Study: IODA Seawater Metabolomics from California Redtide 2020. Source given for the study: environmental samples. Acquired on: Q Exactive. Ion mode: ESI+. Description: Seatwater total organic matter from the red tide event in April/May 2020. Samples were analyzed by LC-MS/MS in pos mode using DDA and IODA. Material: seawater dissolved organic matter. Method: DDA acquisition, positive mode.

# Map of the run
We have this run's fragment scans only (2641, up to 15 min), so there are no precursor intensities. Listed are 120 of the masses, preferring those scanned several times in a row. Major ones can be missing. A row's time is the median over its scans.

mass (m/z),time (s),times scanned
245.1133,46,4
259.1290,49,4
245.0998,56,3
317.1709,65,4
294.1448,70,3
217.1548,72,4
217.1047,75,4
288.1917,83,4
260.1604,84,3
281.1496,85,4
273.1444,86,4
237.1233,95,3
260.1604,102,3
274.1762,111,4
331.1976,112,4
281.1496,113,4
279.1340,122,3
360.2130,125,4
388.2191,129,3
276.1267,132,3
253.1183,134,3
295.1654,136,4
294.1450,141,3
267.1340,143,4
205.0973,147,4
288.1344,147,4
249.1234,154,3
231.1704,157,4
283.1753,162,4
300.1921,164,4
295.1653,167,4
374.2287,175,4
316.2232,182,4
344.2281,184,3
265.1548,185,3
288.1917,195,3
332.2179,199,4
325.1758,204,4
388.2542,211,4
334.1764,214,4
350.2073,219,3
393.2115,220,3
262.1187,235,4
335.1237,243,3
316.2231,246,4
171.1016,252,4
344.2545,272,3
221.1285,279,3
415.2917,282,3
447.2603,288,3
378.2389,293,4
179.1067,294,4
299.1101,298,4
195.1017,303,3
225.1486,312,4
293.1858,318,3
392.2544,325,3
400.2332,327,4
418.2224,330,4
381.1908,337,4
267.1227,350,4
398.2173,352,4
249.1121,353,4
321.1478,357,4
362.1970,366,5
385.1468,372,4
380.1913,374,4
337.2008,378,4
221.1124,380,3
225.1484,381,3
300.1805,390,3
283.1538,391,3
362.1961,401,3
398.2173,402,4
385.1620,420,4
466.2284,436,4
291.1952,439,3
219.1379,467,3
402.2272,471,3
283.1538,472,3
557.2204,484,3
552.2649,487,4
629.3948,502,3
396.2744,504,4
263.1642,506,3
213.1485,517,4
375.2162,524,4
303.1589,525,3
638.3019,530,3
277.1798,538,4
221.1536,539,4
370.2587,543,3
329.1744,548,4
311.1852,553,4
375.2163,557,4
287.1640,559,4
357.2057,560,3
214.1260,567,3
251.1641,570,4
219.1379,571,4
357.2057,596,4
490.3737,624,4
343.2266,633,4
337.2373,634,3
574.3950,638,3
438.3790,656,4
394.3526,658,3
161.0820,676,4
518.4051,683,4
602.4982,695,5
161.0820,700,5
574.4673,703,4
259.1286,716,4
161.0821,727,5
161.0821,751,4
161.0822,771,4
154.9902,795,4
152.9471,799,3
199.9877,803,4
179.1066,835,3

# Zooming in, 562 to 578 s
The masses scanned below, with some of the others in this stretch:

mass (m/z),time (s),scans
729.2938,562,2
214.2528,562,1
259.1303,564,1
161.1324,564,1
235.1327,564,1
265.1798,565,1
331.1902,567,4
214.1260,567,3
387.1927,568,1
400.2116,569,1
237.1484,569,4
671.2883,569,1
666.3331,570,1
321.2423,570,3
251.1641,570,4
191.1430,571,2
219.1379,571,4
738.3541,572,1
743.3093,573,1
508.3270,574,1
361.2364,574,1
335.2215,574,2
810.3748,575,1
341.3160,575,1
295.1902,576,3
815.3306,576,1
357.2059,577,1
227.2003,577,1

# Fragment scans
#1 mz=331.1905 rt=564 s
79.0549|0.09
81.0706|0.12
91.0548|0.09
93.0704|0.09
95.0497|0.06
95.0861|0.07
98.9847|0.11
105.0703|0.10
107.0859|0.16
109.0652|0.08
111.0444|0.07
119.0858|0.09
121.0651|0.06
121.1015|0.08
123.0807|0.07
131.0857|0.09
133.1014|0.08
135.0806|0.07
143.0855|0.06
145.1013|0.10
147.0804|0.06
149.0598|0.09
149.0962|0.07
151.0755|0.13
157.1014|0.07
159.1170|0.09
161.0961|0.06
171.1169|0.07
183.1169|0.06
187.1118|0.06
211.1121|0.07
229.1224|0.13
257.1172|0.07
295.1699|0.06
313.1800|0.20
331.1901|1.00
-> Composition C20H27O4+; not identified further. (p = 1.00).
Peak formulas, by exact mass:
  m/z 331.1901 precursor
  m/z 313.1800 C20H25O3+ loss of H2O
  m/z 295.1699 C20H23O2+ loss of 2 H2O
  m/z 257.1172 C16H17O3+ loss of C4H10O
  m/z 229.1224 C15H17O2+
  m/z 211.1121 C15H15O+
  m/z 187.1118 C13H15O+
  m/z 183.1169 C14H15+
  m/z 171.1169 C13H15+
  m/z 161.0961 C11H13O+
  m/z 159.1170 C12H15+
  m/z 157.1014 C12H13+
  m/z 151.0755 C9H11O2+
  m/z 149.0962 C10H13O+
  m/z 149.0598 C9H9O2+
  m/z 147.0804 C10H11O+
  m/z 143.0855 C11H11+
  m/z 135.0806 C9H11O+
  m/z 123.0807 C8H11O+
  m/z 121.0651 C8H9O+
  m/z 119.0858 C9H11+
  m/z 111.0444 C6H7O2+
  m/z 109.0652 C7H9O+
  m/z 107.0859 C8H11+
  m/z 105.0703 C8H9+
  m/z 95.0861 C7H11+
  m/z 95.0497 C6H7O+
  m/z 93.0704 C7H9+
  m/z 91.0548 C7H7+
  m/z 81.0706 C6H9+
  m/z 79.0549 C6H7+

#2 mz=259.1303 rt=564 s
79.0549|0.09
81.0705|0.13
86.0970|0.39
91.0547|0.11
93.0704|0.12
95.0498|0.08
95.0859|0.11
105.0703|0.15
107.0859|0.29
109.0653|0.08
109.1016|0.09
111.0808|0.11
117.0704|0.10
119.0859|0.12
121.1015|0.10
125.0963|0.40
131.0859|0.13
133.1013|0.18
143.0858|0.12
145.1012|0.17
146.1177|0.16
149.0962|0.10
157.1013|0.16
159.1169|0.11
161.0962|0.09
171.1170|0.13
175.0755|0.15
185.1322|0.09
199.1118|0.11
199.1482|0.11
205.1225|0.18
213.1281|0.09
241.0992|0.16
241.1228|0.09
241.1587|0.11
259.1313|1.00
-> Small ions: 159.1169 C12H15+, 149.0962 C10H13O+, 146.1177 C7H16NO2+, 125.0963 C8H13O+, 119.0859 C9H11+, 117.0704 C9H9+, 111.0808 C7H11O+, 109.1016 C8H13+, 109.0653 C7H9O+, 107.0859 C8H11+, 105.0703 C8H9+, 95.0859 C7H11+, 95.0498 C6H7O+, 93.0704 C7H9+, 91.0547 C7H7+, 86.0970 C5H12N+. Often a marker: 91.0547 (benzyl or tropylium), 86.0970 (leucine or isoleucine immonium); isomers are possible.

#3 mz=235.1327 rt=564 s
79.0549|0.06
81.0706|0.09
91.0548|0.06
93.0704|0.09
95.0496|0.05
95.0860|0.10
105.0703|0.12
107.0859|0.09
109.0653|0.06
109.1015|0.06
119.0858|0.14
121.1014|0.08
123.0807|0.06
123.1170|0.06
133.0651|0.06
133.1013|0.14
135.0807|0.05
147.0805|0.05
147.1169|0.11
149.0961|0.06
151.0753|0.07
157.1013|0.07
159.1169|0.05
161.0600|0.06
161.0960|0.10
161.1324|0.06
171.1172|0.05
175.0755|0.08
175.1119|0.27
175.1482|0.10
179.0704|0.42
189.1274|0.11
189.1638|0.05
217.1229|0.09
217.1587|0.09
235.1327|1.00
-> Composition C14H19O3+; not identified further. (p = 1.00).
Peak formulas, by exact mass:
  m/z 235.1327 precursor
  m/z 217.1229 C14H17O2+ loss of H2O
  m/z 189.1274 C13H17O+ loss of CH2O2
  m/z 179.0704 C10H11O3+ loss of C4H8
  m/z 175.1119 C12H15O+ loss of C2H4O2
  m/z 175.0755 C11H11O2+ loss of C3H8O
  m/z 171.1172 C13H15+ loss of CH2O2 + H2O
  m/z 161.1324 C12H17+ loss of C2H2O3
  m/z 161.0960 C11H13O+ loss of C3H6O2
  m/z 161.0600 C10H9O2+ loss of C4H10O
  m/z 159.1169 C12H15+ loss of C2H4O3
  m/z 157.1013 C12H13+ loss of C2H6O3
  m/z 151.0753 C9H11O2+ loss of C5H8O
  m/z 149.0961 C10H13O+ loss of C4H6O2
  m/z 147.1169 C11H15+ loss of C3H4O3
  m/z 147.0805 C10H11O+ loss of C4H8O2
  m/z 135.0807 C9H11O+
  m/z 133.0651 C9H9O+
  m/z 123.1170 C9H15+
  m/z 123.0807 C8H11O+
  m/z 119.0858 C9H11+
  m/z 109.1015 C8H13+
  m/z 109.0653 C7H9O+
  m/z 107.0859 C8H11+
  m/z 105.0703 C8H9+
  m/z 95.0860 C7H11+
  m/z 95.0496 C6H7O+
  m/z 93.0704 C7H9+
  m/z 91.0548 C7H7+
  m/z 81.0706 C6H9+
  m/z 79.0549 C6H7+

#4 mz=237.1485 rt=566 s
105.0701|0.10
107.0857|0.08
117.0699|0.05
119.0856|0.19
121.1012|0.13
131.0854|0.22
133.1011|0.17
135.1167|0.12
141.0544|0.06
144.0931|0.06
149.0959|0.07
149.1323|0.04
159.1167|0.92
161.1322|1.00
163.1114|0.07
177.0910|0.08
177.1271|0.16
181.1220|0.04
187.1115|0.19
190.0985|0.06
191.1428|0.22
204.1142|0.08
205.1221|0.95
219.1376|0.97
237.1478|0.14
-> Likely formula C14H20O3 ([M+H]+, ion C14H21O3+). (p = 0.90).
Peak formulas, by exact mass:
  m/z 237.1478 precursor
  m/z 219.1376 C14H19O2+ loss of H2O
  m/z 205.1221 C13H17O2+ loss of CH4O
  m/z 191.1428 C13H19O+ loss of CH2O2
  m/z 187.1115 C13H15O+
  m/z 181.1220 C11H17O2+ loss of C3H4O
  m/z 177.1271 C12H17O+ loss of C2H4O2
  m/z 177.0910 C11H13O2+ loss of C3H8O
  m/z 163.1114 C11H15O+ loss of C3H6O2
  m/z 161.1322 C12H17+ loss of C2H4O3
  m/z 159.1167 C12H15+ loss of C2H6O3
  m/z 149.1323 C11H17+ loss of C3H4O3
  m/z 149.0959 C10H13O+ loss of C4H8O2
  m/z 141.0544 C7H9O3+ loss of C7H12
  m/z 135.1167 C10H15+
  m/z 119.0856 C9H11+
  m/z 117.0699 C9H9+
  m/z 107.0857 C8H11+
  m/z 105.0701 C8H9+

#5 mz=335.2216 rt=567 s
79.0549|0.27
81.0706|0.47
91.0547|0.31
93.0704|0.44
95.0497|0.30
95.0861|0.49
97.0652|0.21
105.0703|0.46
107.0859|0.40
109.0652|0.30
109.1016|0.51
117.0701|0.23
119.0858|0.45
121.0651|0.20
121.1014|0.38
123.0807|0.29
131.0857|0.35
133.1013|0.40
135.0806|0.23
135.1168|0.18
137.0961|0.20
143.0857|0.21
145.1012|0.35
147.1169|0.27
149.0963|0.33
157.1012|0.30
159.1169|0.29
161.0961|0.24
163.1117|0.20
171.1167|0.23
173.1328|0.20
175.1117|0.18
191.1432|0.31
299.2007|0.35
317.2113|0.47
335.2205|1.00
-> Composition C20H31O4+; not identified further. (p = 1.00).
Peak formulas, by exact mass:
  m/z 335.2205 precursor
  m/z 317.2113 C20H29O3+ loss of H2O
  m/z 299.2007 C20H27O2+ loss of 2 H2O
  m/z 191.1432 C13H19O+
  m/z 175.1117 C12H15O+
  m/z 173.1328 C13H17+
  m/z 171.1167 C13H15+
  m/z 163.1117 C11H15O+
  m/z 161.0961 C11H13O+
  m/z 159.1169 C12H15+
  m/z 157.1012 C12H13+
  m/z 149.0963 C10H13O+
  m/z 147.1169 C11H15+
  m/z 143.0857 C11H11+
  m/z 137.0961 C9H13O+
  m/z 135.1168 C10H15+
  m/z 135.0806 C9H11O+
  m/z 123.0807 C8H11O+
  m/z 121.0651 C8H9O+
  m/z 119.0858 C9H11+
  m/z 117.0701 C9H9+
  m/z 109.1016 C8H13+
  m/z 109.0652 C7H9O+
  m/z 107.0859 C8H11+
  m/z 105.0703 C8H9+
  m/z 97.0652 C6H9O+
  m/z 95.0861 C7H11+
  m/z 95.0497 C6H7O+
  m/z 93.0704 C7H9+
  m/z 91.0547 C7H7+
  m/z 81.0706 C6H9+
  m/z 79.0549 C6H7+

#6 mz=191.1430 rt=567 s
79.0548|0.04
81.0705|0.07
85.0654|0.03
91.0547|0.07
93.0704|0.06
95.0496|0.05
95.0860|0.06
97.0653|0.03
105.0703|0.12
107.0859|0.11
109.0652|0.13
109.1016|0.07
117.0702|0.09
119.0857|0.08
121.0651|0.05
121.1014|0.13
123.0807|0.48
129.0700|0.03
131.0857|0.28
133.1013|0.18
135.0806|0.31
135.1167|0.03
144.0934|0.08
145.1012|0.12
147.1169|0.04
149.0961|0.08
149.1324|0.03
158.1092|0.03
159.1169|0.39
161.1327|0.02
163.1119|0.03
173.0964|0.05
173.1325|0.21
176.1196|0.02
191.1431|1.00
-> Composition C13H19O+; not identified further. (p = 1.00).
Peak formulas, by exact mass:
  m/z 191.1431 precursor
  m/z 173.1325 C13H17+ loss of H2O
  m/z 163.1119 C11H15O+ loss of C2H4
  m/z 161.1327 C12H17+ loss of CH2O
  m/z 159.1169 C12H15+ loss of CH4O
  m/z 149.1324 C11H17+ loss of C2H2O
  m/z 149.0961 C10H13O+ loss of C3H6
  m/z 147.1169 C11H15+ loss of C2H4O
  m/z 144.0934 C11H12+•
  m/z 135.1167 C10H15+ loss of C3H4O
  m/z 135.0806 C9H11O+ loss of C4H8
  m/z 129.0700 C10H9+
  m/z 123.0807 C8H11O+ loss of C5H8
  m/z 121.0651 C8H9O+ loss of C5H10
  m/z 119.0857 C9H11+ loss of C4H8O
  m/z 117.0702 C9H9+ loss of C4H10O
  m/z 109.1016 C8H13+ loss of C5H6O
  m/z 109.0652 C7H9O+ loss of C6H10
  m/z 107.0859 C8H11+ loss of C5H8O
  m/z 105.0703 C8H9+ loss of C5H10O
  m/z 97.0653 C6H9O+ loss of C7H10
  m/z 95.0860 C7H11+ loss of C6H8O
  m/z 95.0496 C6H7O+ loss of C7H12
  m/z 93.0704 C7H9+ loss of C6H10O
  m/z 91.0547 C7H7+
  m/z 85.0654 C5H9O+
  m/z 81.0705 C6H9+
  m/z 79.0548 C6H7+

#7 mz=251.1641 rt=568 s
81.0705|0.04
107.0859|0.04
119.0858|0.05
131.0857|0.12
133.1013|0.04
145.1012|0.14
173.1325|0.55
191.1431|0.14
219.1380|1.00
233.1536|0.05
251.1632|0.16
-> Likely formula C15H22O3 ([M+H]+, ion C15H23O3+). (p = 0.97).
Peak formulas, by exact mass:
  m/z 251.1632 precursor
  m/z 233.1536 C15H21O2+ loss of H2O
  m/z 219.1380 C14H19O2+ loss of CH4O
  m/z 191.1431 C13H19O+ loss of C2H4O2
  m/z 173.1325 C13H17+ loss of C2H6O3
  m/z 119.0858 C9H11+
  m/z 107.0859 C8H11+
  m/z 81.0705 C6H9+

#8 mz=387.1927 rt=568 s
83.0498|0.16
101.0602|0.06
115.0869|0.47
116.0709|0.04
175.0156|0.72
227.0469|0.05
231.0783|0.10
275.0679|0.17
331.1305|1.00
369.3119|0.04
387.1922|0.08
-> Tentative composition C21H27N2O5+. A better scan would help confirm this.

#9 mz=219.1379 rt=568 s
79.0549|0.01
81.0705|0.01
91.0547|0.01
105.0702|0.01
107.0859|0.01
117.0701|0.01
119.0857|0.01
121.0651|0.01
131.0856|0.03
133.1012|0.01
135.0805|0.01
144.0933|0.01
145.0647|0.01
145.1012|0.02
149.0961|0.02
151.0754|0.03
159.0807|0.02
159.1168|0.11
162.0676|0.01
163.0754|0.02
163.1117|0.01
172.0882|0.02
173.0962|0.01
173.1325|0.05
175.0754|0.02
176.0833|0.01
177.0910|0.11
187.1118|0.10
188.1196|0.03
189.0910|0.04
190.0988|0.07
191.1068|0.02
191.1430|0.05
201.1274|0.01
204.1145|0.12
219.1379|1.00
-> Composition C14H19O2+; not identified further. (p = 1.00).
Peak formulas, by exact mass:
  m/z 219.1379 precursor
  m/z 204.1145 C13H16O2+•
  m/z 201.1274 C14H17O+ loss of H2O
  m/z 191.1430 C13H19O+ loss of CO
  m/z 191.1068 C12H15O2+ loss of C2H4
  m/z 190.0988 C12H14O2+•
  m/z 189.0910 C12H13O2+ loss of C2H6
  m/z 188.1196 C13H16O+•
  m/z 187.1118 C13H15O+ loss of CH4O
  m/z 177.0910 C11H13O2+ loss of C3H6
  m/z 175.0754 C11H11O2+ loss of C3H8
  m/z 173.1325 C13H17+ loss of CH2O2
  m/z 173.0962 C12H13O+ loss of C2H6O
  m/z 172.0882 C12H12O+•
  m/z 163.1117 C11H15O+ loss of C3H4O
  m/z 163.0754 C10H11O2+ loss of C4H8
  m/z 159.1168 C12H15+ loss of C2H4O2
  m/z 159.0807 C11H11O+ loss of C3H8O
  m/z 151.0754 C9H11O2+ loss of C5H8
  m/z 149.0961 C10H13O+ loss of C4H6O
  m/z 145.0647 C10H9O+ loss of C4H10O
  m/z 135.0805 C9H11O+ loss of C5H8O
  m/z 121.0651 C8H9O+ loss of C6H10O
  m/z 119.0857 C9H11+
  m/z 117.0701 C9H9+
  m/z 107.0859 C8H11+
  m/z 105.0702 C8H9+
  m/z 91.0547 C7H7+
  m/z 81.0705 C6H9+
  m/z 79.0549 C6H7+

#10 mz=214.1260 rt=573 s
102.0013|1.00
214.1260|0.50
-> Likely Octhilinone, CCCCCCCCn1sccc1=O (C11H19NOS, [M+H]+). A better scan would help confirm this. (p = 0.80).
Peak formulas, by exact mass:
  m/z 214.1260 precursor
  m/z 102.0013 C3H4NOS+
Chance of each structure for C11H19NOS [M+H]+:
  Octhilinone, CCCCCCCCn1sccc1=O (80%)
  2-octoxy-1,3-thiazole, CCCCCCCCOc1nccs1 (5%)
  not listed (15%)

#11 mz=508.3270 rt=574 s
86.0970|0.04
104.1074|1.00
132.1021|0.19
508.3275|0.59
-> Likely CCC=CCC=CCC=CCC=CCC=CCC(=O)OCC(O)COC(OCC[N+](C)(C)C)C(=O)[O-] or a close isomer (C28H45NO7, [M+H]+). (p = 0.70).
Peak formulas, by exact mass:
  m/z 508.3275 precursor
  m/z 132.1021 C6H14NO2+
  m/z 104.1074 C5H14NO+
  m/z 86.0970 C5H12N+

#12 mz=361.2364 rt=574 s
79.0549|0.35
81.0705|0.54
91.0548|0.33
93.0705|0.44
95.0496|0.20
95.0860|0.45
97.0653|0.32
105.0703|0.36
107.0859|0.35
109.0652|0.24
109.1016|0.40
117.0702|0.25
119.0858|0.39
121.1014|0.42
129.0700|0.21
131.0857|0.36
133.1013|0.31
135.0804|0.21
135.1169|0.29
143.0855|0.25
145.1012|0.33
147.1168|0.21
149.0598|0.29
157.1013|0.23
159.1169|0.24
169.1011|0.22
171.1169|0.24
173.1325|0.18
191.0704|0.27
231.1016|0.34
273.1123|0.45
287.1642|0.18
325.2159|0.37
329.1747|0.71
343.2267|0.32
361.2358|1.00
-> Likely formula C22H32O4 ([M+H]+, ion C22H33O4+). (p = 0.85).
Peak formulas, by exact mass:
  m/z 361.2358 precursor
  m/z 343.2267 C22H31O3+ loss of H2O
  m/z 325.2159 C22H29O2+ loss of 2 H2O
  m/z 287.1642 C18H23O3+ loss of C4H10O
  m/z 231.1016 C14H15O3+
  m/z 191.0704 C11H11O3+
  m/z 173.1325 C13H17+
  m/z 171.1169 C13H15+
  m/z 169.1011 C13H13+
  m/z 159.1169 C12H15+
  m/z 157.1013 C12H13+
  m/z 149.0598 C9H9O2+
  m/z 147.1168 C11H15+
  m/z 143.0855 C11H11+
  m/z 135.1169 C10H15+
  m/z 135.0804 C9H11O+
  m/z 129.0700 C10H9+
  m/z 119.0858 C9H11+
  m/z 117.0702 C9H9+
  m/z 109.1016 C8H13+
  m/z 109.0652 C7H9O+
  m/z 107.0859 C8H11+
  m/z 105.0703 C8H9+
  m/z 97.0653 C6H9O+
  m/z 95.0860 C7H11+
  m/z 95.0496 C6H7O+
  m/z 93.0705 C7H9+
  m/z 91.0548 C7H7+
  m/z 81.0705 C6H9+
  m/z 79.0549 C6H7+
Chance of each structure for C22H32O4 [M+H]+:
  Iloprost, CC#CCC(C)C(O)C=CC1C(O)CC2CC(=CCCCC(=O)O)CC21 (16%)
  not listed (84%)

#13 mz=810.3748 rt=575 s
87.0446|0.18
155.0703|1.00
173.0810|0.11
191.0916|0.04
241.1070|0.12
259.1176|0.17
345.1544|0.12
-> Likely CC(O)CC(=O)OC(C)CC(=O)OC(C)CC(=O)OC(C)CC(=O)OC(C)CC(=O)OC(C)CC(=O)OC(C)CC(=O)OC(C)CC(=O)OC(C)CC(=O)O (C36H56O19, [M+NH4]+). (p = 0.75). Likely class: Carboxylic acids and derivatives.
Peak formulas, by exact mass:
  m/z 345.1544 C16H25O8+
  m/z 259.1176 C12H19O6+
  m/z 241.1070 C12H17O5+
  m/z 191.0916 C8H15O5+
  m/z 173.0810 C8H13O4+
  m/z 155.0703 C8H11O3+
  m/z 87.0446 C4H7O2+
Chance of each structure for C36H56O19 [M+NH4]+:
  CC(O)CC(=O)OC(C)CC(=O)OC(C)CC(=O)OC(C)CC(=O)OC(C)CC(=O)OC(C)CC(=O)OC(C)CC(=O)OC(C)CC(=O)OC(C)CC(=O)O (75%)
  not listed (25%)

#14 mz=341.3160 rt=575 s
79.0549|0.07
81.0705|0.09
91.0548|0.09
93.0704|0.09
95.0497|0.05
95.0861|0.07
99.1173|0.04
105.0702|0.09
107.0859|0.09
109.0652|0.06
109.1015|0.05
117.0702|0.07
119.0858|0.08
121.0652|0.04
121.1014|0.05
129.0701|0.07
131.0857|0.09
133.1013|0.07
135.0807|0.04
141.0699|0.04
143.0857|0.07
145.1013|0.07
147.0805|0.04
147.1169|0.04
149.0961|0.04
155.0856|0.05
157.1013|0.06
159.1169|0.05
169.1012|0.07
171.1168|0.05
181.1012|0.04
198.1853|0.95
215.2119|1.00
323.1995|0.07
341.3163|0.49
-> Likely formula C20H40N2O2 ([M+H]+, ion C20H41N2O2+). (p = 0.90).
Peak formulas, by exact mass:
  m/z 341.3163 precursor
  m/z 215.2119 C12H27N2O+
  m/z 198.1853 C12H24NO+
  m/z 171.1168 C13H15+
  m/z 159.1169 C12H15+
  m/z 157.1013 C12H13+
  m/z 149.0961 C10H13O+
  m/z 147.1169 C11H15+
  m/z 147.0805 C10H11O+
  m/z 143.0857 C11H11+
  m/z 135.0807 C9H11O+
  m/z 129.0701 C10H9+
  m/z 121.0652 C8H9O+
  m/z 119.0858 C9H11+
  m/z 117.0702 C9H9+
  m/z 109.1015 C8H13+
  m/z 109.0652 C7H9O+
  m/z 107.0859 C8H11+
  m/z 105.0702 C8H9+
  m/z 99.1173 C7H15+
  m/z 95.0861 C7H11+
  m/z 95.0497 C6H7O+
  m/z 93.0704 C7H9+
  m/z 91.0548 C7H7+
  m/z 81.0705 C6H9+
  m/z 79.0549 C6H7+
Chance of each structure for C20H40N2O2 [M+H]+:
  N-[4-(octanoylamino)butyl]octanamide, CCCCCCCC(=O)NCCCCNC(=O)CCCCCCC (17%)
  not listed (83%)

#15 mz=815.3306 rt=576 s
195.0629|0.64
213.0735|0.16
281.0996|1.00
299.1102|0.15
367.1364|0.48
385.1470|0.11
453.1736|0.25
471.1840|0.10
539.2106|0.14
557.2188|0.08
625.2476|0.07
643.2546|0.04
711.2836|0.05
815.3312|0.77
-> Appears at about the same time as scan 13, and the two masses fit one molecule, C36H56O19, as [M+NH4]+ there and [M+Na]+ here. Likely CC(O)CC(=O)OC(C)CC(=O)OC(C)CC(=O)OC(C)CC(=O)OC(C)CC(=O)OC(C)CC(=O)OC(C)CC(=O)OC(C)CC(=O)OC(C)CC(=O)O (C36H56O19, [M+Na]+). (p = 0.78).
Peak formulas, by exact mass:
  m/z 815.3312 precursor
  m/z 711.2836 C32H48NaO16+
  m/z 625.2476 C28H42NaO14+
  m/z 539.2106 C24H36NaO12+
  m/z 471.1840 C20H32NaO11+
  m/z 453.1736 C20H30NaO10+
  m/z 385.1470 C16H26NaO9+
  m/z 367.1364 C16H24NaO8+
  m/z 299.1102 C12H20NaO7+
  m/z 281.0996 C12H18NaO6+
  m/z 213.0735 C8H14NaO5+
  m/z 195.0629 C8H12NaO4+
Chance of each structure for C36H56O19 [M+Na]+:
  CC(O)CC(=O)OC(C)CC(=O)OC(C)CC(=O)OC(C)CC(=O)OC(C)CC(=O)OC(C)CC(=O)OC(C)CC(=O)OC(C)CC(=O)OC(C)CC(=O)O (78%)
  not listed (22%)

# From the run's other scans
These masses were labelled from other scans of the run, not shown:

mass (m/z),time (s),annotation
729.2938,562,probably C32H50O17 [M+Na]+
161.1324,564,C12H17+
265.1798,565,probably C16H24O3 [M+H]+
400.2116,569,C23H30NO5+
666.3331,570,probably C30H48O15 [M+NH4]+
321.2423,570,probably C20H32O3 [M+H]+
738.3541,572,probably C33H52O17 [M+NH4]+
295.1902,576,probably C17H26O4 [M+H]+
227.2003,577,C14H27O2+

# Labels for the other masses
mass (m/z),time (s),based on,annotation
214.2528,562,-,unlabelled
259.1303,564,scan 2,unlabelled
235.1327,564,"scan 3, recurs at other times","C14H19O3+ (perhaps background, or a peak's tail)"
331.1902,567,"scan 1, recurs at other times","C20H27O4+ (perhaps background, or a peak's tail)"
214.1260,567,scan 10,"likely Octhilinone, C11H19NOS [M+H]+, usually a lab contaminant"
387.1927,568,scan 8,tentatively C21H27N2O5+
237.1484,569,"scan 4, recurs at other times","probably C14H20O3 [M+H]+ (perhaps background, or a peak's tail)"
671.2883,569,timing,probably [M+Na]+ of the molecule that gives 666.3331 (C30H48O15)
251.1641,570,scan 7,probably C15H22O3 [M+H]+
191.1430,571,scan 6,C13H19O+
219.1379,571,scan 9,C14H19O2+
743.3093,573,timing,probably [M+Na]+ of the molecule that gives 738.3541 (C33H52O17)
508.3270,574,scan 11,"likely CCC=CCC=CCC=CCC=CCC=CCC(=O)OCC(O)COC(OCC[N+](C)(C)C)C(=O)[O-] or an isomer, C28H45NO7 [M+H]+"
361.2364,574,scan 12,probably C22H32O4 [M+H]+
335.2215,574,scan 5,C20H31O4+
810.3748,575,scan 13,"likely CC(O)CC(=O)OC(C)CC(=O)OC(C)CC(=O)OC(C)CC(=O)OC(C)CC(=O)OC(C)CC(=O)OC(C)CC(=O)OC(C)CC(=O)OC(C)CC(=O)O, C36H56O19 [M+NH4]+, usually a lab contaminant"
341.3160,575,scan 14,probably C20H40N2O2 [M+H]+
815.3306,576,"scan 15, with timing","probably [M+Na]+ of the molecule that gives 810.3748 (C36H56O19), usually a lab contaminant"
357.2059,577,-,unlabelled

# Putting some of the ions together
- At 570 s, 2 masses probably come from one molecule, C30H48O15: 666.3331 [M+NH4]+ and 671.2883 [M+Na]+.
- At 572 s, 2 masses probably come from one molecule, C33H52O17: 738.3541 [M+NH4]+ and 743.3093 [M+Na]+.
- At 575 s, 2 masses probably come from one molecule, likely CC(O)CC(=O)OC(C)CC(=O)OC(C)CC(=O)OC(C)CC(=O)OC(C)CC(=O)OC(C)CC(=O)OC(C)CC(=O)OC(C)CC(=O)OC(C)CC(=O)O (C36H56O19), usually a lab contaminant: 810.3748 [M+NH4]+ and 815.3306 [M+Na]+.